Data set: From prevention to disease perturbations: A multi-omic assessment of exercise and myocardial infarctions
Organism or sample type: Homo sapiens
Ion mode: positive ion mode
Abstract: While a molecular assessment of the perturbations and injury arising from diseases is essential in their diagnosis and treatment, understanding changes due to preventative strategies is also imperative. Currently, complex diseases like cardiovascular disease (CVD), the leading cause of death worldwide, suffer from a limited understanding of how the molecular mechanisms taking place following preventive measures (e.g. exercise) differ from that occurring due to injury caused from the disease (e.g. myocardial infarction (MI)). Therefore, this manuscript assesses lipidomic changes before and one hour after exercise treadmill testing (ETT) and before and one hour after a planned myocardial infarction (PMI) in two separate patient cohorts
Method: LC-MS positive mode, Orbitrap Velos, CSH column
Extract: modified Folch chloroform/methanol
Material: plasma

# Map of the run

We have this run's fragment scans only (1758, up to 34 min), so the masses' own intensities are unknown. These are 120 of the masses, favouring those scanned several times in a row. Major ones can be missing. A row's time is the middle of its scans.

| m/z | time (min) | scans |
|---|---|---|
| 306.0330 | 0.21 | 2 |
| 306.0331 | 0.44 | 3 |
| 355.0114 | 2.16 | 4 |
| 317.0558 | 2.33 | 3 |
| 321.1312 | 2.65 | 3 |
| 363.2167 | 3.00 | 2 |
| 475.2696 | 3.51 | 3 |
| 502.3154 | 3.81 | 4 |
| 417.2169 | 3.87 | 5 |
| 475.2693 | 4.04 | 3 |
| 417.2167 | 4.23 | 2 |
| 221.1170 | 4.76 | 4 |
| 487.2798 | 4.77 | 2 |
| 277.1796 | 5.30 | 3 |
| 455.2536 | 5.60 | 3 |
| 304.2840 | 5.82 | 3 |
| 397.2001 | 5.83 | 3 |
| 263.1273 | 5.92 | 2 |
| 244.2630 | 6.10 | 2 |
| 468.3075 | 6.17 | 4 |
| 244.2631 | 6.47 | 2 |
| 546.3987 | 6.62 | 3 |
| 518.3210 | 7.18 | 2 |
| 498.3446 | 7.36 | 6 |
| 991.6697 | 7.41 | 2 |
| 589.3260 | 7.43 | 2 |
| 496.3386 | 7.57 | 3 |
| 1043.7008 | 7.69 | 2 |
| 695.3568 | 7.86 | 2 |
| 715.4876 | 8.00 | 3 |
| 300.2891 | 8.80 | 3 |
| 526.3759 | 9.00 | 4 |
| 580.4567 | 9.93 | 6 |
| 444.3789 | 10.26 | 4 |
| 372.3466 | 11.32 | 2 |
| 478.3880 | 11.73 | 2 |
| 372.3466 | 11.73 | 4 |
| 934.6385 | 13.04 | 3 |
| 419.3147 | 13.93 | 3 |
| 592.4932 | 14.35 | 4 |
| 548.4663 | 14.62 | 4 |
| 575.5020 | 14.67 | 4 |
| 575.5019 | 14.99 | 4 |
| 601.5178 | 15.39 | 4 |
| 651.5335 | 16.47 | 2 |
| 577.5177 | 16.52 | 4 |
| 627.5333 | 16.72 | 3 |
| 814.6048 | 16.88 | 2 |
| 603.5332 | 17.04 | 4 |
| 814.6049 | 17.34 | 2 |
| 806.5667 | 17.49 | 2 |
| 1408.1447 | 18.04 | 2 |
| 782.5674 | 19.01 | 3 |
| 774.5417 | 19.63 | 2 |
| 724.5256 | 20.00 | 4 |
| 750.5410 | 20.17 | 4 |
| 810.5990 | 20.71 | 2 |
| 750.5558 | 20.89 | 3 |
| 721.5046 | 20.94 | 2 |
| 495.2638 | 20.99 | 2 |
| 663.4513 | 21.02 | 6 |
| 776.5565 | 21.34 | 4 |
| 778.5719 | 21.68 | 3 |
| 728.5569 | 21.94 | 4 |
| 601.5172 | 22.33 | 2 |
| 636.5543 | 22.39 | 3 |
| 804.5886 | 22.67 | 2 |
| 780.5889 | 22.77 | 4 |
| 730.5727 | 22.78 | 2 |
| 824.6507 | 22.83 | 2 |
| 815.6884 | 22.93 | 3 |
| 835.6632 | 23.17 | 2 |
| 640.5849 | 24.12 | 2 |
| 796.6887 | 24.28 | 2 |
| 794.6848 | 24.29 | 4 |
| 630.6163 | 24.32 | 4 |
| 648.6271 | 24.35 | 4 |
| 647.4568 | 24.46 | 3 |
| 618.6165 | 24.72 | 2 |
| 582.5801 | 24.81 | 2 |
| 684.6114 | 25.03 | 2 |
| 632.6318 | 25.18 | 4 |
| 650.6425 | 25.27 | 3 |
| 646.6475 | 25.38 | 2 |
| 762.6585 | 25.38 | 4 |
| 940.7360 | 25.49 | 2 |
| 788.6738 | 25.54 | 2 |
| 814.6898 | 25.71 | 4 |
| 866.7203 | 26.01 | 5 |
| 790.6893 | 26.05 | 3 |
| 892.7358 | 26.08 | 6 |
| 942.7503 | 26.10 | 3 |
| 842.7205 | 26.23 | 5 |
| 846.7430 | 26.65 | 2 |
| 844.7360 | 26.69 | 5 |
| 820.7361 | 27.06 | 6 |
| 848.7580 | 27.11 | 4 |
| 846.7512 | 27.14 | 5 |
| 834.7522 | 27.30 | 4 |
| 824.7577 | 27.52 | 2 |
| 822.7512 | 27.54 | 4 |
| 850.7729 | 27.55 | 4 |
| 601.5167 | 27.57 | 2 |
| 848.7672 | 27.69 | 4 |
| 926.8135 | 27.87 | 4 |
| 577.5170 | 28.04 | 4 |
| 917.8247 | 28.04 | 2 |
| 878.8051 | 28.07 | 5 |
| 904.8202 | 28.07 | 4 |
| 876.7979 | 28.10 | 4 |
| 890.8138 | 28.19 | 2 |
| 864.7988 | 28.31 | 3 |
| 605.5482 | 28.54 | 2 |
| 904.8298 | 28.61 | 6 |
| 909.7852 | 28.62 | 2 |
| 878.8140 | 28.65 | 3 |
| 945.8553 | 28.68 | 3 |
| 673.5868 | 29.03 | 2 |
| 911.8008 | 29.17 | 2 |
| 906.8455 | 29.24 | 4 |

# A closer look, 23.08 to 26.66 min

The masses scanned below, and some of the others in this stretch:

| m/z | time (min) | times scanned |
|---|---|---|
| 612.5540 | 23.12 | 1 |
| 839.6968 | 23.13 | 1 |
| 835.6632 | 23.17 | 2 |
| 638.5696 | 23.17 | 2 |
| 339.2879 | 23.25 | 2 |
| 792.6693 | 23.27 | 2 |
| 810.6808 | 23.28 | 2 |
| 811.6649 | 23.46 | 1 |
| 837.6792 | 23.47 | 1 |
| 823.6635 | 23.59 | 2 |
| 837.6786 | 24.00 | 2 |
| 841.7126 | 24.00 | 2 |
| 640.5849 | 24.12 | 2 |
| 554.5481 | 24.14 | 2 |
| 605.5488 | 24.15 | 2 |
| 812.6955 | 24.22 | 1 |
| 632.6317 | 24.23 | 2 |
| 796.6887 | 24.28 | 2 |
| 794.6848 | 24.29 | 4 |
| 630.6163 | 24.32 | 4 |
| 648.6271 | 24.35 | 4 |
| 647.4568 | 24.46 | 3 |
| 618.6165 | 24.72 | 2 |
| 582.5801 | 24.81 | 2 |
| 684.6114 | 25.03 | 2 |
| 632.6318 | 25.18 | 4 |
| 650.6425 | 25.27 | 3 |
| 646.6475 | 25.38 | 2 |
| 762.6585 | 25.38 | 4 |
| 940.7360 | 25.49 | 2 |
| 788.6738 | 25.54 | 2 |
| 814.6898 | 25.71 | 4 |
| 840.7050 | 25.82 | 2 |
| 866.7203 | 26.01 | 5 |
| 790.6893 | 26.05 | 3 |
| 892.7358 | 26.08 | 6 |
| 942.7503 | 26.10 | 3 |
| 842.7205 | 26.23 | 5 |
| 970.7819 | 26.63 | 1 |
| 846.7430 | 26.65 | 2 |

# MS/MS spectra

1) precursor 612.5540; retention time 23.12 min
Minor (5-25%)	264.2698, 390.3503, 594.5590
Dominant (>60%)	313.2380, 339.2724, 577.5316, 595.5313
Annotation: Ion formula probably C37H74NO5+.

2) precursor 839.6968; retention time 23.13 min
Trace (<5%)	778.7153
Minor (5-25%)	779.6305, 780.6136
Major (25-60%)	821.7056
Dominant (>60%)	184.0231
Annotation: Ion formula probably C49H96N2O6P+. A better scan would help confirm this.

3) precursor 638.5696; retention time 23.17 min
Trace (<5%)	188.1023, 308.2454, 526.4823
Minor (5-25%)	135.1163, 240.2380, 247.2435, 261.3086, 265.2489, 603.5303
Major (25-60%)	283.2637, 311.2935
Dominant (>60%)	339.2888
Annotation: Fragments are those of a diacylglycerol. Mass fits DG 18:1_18:1, C39H72O5, as [M+NH4]+.
Peak formulas, by exact mass:
- 135.1163 = C10H15+
- 283.2637 = C18H35O2+
- 311.2935 = C20H39O2+
- 339.2888 = C21H39O3+
- 526.4823 = C32H64NO4+

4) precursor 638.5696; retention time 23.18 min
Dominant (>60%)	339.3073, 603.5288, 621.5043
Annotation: Ion formula probably C39H76NO5+.

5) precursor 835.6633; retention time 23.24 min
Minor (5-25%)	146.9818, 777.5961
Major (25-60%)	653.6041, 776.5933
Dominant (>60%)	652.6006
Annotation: C47H93N2NaO6P+; most likely C47H93N2O6P as [M+Na]+. No structure assigned. Likely class: Sphingolipids.
Peak formulas, by exact mass:
- 146.9818 = C2H5NaO4P+
- 776.5933 = C44H84NNaO6P+ loss of C3H9N

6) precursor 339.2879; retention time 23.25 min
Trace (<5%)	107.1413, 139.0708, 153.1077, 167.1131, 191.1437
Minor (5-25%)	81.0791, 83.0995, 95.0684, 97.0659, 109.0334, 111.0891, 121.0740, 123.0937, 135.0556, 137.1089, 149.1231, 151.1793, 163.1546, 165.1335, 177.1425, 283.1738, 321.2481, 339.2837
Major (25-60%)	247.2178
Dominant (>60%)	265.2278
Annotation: Composition C21H39O3+; not identified further. A better scan would help confirm this. Much of the strong signal is not assigned to this ion.

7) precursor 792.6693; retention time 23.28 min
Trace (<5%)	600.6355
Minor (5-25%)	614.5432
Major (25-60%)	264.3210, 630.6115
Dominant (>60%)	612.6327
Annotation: Ion formula probably C48H90NO7+.

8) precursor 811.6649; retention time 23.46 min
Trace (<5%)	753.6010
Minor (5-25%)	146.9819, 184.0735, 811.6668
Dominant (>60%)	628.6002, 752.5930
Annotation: Probably SM 40:0;O2, C45H93N2O6P, as [M+Na]+.
Peak formulas, by exact mass:
- 146.9819 = C2H5NaO4P+
- 752.5930 = C42H84NNaO6P+ loss of C3H9N
- 811.6668 = C45H93N2NaO6P+ precursor

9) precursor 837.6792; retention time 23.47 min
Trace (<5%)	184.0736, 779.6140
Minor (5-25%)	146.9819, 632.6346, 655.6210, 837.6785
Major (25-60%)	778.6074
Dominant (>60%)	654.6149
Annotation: Probably SM 42:1;O2, C47H95N2O6P, as [M+Na]+.
Peak formulas, by exact mass:
- 146.9819 = C2H5NaO4P+
- 632.6346 = C42H82NO2+
- 654.6149 = C42H81NNaO2+
- 778.6074 = C44H86NNaO6P+ loss of C3H9N
- 837.6785 = C47H95N2NaO6P+ precursor

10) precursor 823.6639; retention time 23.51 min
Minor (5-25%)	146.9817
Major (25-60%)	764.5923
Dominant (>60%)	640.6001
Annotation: C46H93N2NaO6P+; most likely C46H93N2O6P as [M+Na]+. No structure assigned.
Peak formulas, by exact mass:
- 146.9817 = C2H5NaO4P+
- 764.5923 = C43H84NNaO6P+ loss of C3H9N

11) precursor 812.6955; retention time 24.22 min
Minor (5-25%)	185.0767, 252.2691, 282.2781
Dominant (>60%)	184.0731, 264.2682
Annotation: Lipid: HexCer 18:1;O2/24:0 (C48H93NO8, [M+H]+).
Peak formulas, by exact mass:
- 252.2691 = C17H34N+
- 264.2682 = C18H34N+
- 282.2781 = C18H36NO+

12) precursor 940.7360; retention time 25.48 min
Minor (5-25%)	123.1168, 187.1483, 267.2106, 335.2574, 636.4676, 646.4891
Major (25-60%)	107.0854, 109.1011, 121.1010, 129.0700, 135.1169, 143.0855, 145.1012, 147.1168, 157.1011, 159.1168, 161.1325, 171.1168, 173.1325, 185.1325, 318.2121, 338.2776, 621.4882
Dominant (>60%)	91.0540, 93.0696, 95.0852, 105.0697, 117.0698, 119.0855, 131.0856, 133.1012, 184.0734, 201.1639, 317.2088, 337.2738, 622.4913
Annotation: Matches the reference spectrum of TG 58:12: C61H94O6, ion [M+NH4]+.
Peak formulas, by exact mass:
- 91.0540 = C7H7+
- 93.0696 = C7H9+
- 95.0852 = C7H11+
- 105.0697 = C8H9+
- 107.0854 = C8H11+
- 109.1011 = C8H13+
- 117.0698 = C9H9+
- 119.0855 = C9H11+
- 121.1010 = C9H13+
- 123.1168 = C9H15+
- 129.0700 = C10H9+
- 131.0856 = C10H11+
- 133.1012 = C10H13+
- 135.1169 = C10H15+
- 143.0855 = C11H11+
- 145.1012 = C11H13+
- 147.1168 = C11H15+
- 157.1011 = C12H13+
- 159.1168 = C12H15+
- 161.1325 = C12H17+
- 171.1168 = C13H15+
- 173.1325 = C13H17+
- 185.1325 = C14H17+
- 187.1483 = C14H19+
- 201.1639 = C15H21+
- 267.2106 = C20H27+
- 335.2574 = C21H35O3+
- 337.2738 = C21H37O3+
- 621.4882 = C41H65O4+

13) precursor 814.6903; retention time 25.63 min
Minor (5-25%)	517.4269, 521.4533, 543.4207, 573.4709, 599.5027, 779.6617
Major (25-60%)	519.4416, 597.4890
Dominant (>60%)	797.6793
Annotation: Level 3: TG 48:5 | C51H88O6 | [M+NH4]+.
Peak formulas, by exact mass:
- 519.4416 = C33H59O4+
- 597.4890 = C39H65O4+
- 599.5027 = C39H67O4+

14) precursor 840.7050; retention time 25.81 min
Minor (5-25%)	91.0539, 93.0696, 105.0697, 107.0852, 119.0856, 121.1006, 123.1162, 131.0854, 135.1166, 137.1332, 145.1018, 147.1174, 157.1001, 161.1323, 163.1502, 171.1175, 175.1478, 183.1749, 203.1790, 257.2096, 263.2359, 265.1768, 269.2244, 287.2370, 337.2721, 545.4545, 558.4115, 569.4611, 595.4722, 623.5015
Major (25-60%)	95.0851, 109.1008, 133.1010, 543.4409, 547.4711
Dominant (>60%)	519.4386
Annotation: [M+NH4]+ of TG 50:6, C53H90O6 (rule-based lipid annotation).
Peak formulas, by exact mass:
- 91.0539 = C7H7+
- 93.0696 = C7H9+
- 95.0851 = C7H11+
- 105.0697 = C8H9+
- 107.0852 = C8H11+
- 109.1008 = C8H13+
- 119.0856 = C9H11+
- 121.1006 = C9H13+
- 123.1162 = C9H15+
- 131.0854 = C10H11+
- 133.1010 = C10H13+
- 135.1166 = C10H15+
- 137.1332 = C10H17+
- 145.1018 = C11H13+
- 147.1174 = C11H15+
- 157.1001 = C12H13+
- 161.1323 = C12H17+
- 171.1175 = C13H15+
- 175.1478 = C13H19+
- 183.1749 = C12H23O+
- 203.1790 = C15H23+
- 263.2359 = C18H31O+
- 287.2370 = C20H31O+
- 337.2721 = C21H37O3+
- 519.4386 = C33H59O4+
- 543.4409 = C35H59O4+
- 545.4545 = C35H61O4+
- 547.4711 = C35H63O4+
- 595.4722 = C39H63O4+
- 623.5015 = C41H67O4+

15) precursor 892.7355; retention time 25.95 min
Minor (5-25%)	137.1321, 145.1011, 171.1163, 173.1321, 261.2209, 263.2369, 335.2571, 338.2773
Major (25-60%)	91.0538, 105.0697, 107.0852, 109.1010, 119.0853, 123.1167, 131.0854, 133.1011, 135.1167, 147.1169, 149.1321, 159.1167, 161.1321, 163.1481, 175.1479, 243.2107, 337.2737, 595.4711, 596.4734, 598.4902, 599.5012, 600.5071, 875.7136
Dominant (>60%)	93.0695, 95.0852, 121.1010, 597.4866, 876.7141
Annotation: triacylglycerol; TG 54:8; C57H94O6; [M+NH4]+. Only the total of carbons and double bonds is known.
Peak formulas, by exact mass:
- 91.0538 = C7H7+
- 93.0695 = C7H9+
- 95.0852 = C7H11+
- 105.0697 = C8H9+
- 107.0852 = C8H11+
- 109.1010 = C8H13+
- 119.0853 = C9H11+
- 121.1010 = C9H13+
- 123.1167 = C9H15+
- 131.0854 = C10H11+
- 133.1011 = C10H13+
- 135.1167 = C10H15+
- 137.1321 = C10H17+
- 145.1011 = C11H13+
- 147.1169 = C11H15+
- 149.1321 = C11H17+
- 159.1167 = C12H15+
- 161.1321 = C12H17+
- 163.1481 = C12H19+
- 171.1163 = C13H15+
- 173.1321 = C13H17+
- 175.1479 = C13H19+
- 243.2107 = C18H27+
- 261.2209 = C18H29O+
- 263.2369 = C18H31O+
- 335.2571 = C21H35O3+
- 337.2737 = C21H37O3+
- 595.4711 = C39H63O4+
- 597.4866 = C39H65O4+
- 599.5012 = C39H67O4+
- 875.7136 = C57H95O6+ loss of NH3

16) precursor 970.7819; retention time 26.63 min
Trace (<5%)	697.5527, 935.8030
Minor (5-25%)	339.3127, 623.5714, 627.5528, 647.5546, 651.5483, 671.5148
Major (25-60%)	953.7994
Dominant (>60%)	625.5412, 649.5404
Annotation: Ion formula probably C63H104NO6+.
Peak formulas, by exact mass:
- 625.5412 = C38H73O6+
- 647.5546 = C48H71+
- 649.5404 = C40H73O6+
- 651.5483 = C47H71O+
- 697.5527 = C48H73O3+

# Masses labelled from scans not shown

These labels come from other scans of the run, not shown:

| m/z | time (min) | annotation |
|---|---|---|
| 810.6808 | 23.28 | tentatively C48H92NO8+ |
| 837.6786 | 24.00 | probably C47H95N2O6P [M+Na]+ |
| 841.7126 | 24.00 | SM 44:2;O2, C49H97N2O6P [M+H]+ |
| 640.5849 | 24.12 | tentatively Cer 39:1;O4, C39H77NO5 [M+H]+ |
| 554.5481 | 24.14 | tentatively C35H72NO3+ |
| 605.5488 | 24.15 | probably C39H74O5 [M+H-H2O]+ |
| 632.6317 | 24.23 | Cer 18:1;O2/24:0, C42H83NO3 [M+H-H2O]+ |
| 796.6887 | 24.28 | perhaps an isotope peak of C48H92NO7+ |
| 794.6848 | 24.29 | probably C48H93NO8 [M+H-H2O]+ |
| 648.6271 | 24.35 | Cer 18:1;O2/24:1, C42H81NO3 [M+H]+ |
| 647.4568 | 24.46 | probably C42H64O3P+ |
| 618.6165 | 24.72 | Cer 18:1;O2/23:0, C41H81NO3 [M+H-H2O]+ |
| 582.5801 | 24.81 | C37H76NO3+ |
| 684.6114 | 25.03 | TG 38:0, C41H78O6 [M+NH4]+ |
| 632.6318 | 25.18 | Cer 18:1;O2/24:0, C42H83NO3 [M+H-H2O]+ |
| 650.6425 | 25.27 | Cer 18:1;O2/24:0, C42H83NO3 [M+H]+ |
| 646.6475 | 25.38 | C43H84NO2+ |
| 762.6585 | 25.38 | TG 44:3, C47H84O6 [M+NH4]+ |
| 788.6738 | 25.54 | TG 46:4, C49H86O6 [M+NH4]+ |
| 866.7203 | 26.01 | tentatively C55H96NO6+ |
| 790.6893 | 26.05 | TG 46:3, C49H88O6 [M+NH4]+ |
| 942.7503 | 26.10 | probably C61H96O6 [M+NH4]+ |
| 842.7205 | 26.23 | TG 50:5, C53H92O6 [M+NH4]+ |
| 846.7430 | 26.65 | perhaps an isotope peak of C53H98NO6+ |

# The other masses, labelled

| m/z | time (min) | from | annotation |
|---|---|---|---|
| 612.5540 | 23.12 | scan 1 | tentatively C37H74NO5+ |
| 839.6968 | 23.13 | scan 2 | tentatively C49H96N2O6P+ |
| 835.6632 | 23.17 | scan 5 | probably C47H93N2O6P [M+Na]+ |
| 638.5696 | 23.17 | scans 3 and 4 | DG 18:1_18:1, C39H72O5 [M+NH4]+ |
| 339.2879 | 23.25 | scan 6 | probably C21H39O3+ (the spectrum may be mixed) |
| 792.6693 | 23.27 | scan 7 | tentatively C48H90NO7+ |
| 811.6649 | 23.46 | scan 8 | likely SM 40:0;O2, C45H93N2O6P [M+Na]+ |
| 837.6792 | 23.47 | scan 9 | likely SM 42:1;O2, C47H95N2O6P [M+Na]+ |
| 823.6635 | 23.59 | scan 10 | probably C46H93N2O6P [M+Na]+ |
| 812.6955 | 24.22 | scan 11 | HexCer 18:1;O2/24:0, C48H93NO8 [M+H]+ |
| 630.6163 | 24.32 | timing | probably [M+H-H2O]+ of the molecule that gives 648.6271 (Cer 18:1;O2/24:1) |
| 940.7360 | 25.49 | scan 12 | putatively TG 58:12, C61H94O6 [M+NH4]+ |
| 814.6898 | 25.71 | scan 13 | TG 48:5, C51H88O6 [M+NH4]+ |
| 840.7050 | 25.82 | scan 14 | TG 50:6, C53H90O6 [M+NH4]+ |
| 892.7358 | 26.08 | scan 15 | TG 54:8, C57H94O6 [M+NH4]+ |
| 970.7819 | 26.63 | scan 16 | tentatively C63H104NO6+ |

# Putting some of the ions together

- At 24.35 min, 2 masses probably come from one molecule, Cer 18:1;O2/24:1 (C42H81NO3): 648.6271 [M+H]+ and 630.6163 [M+H-H2O]+.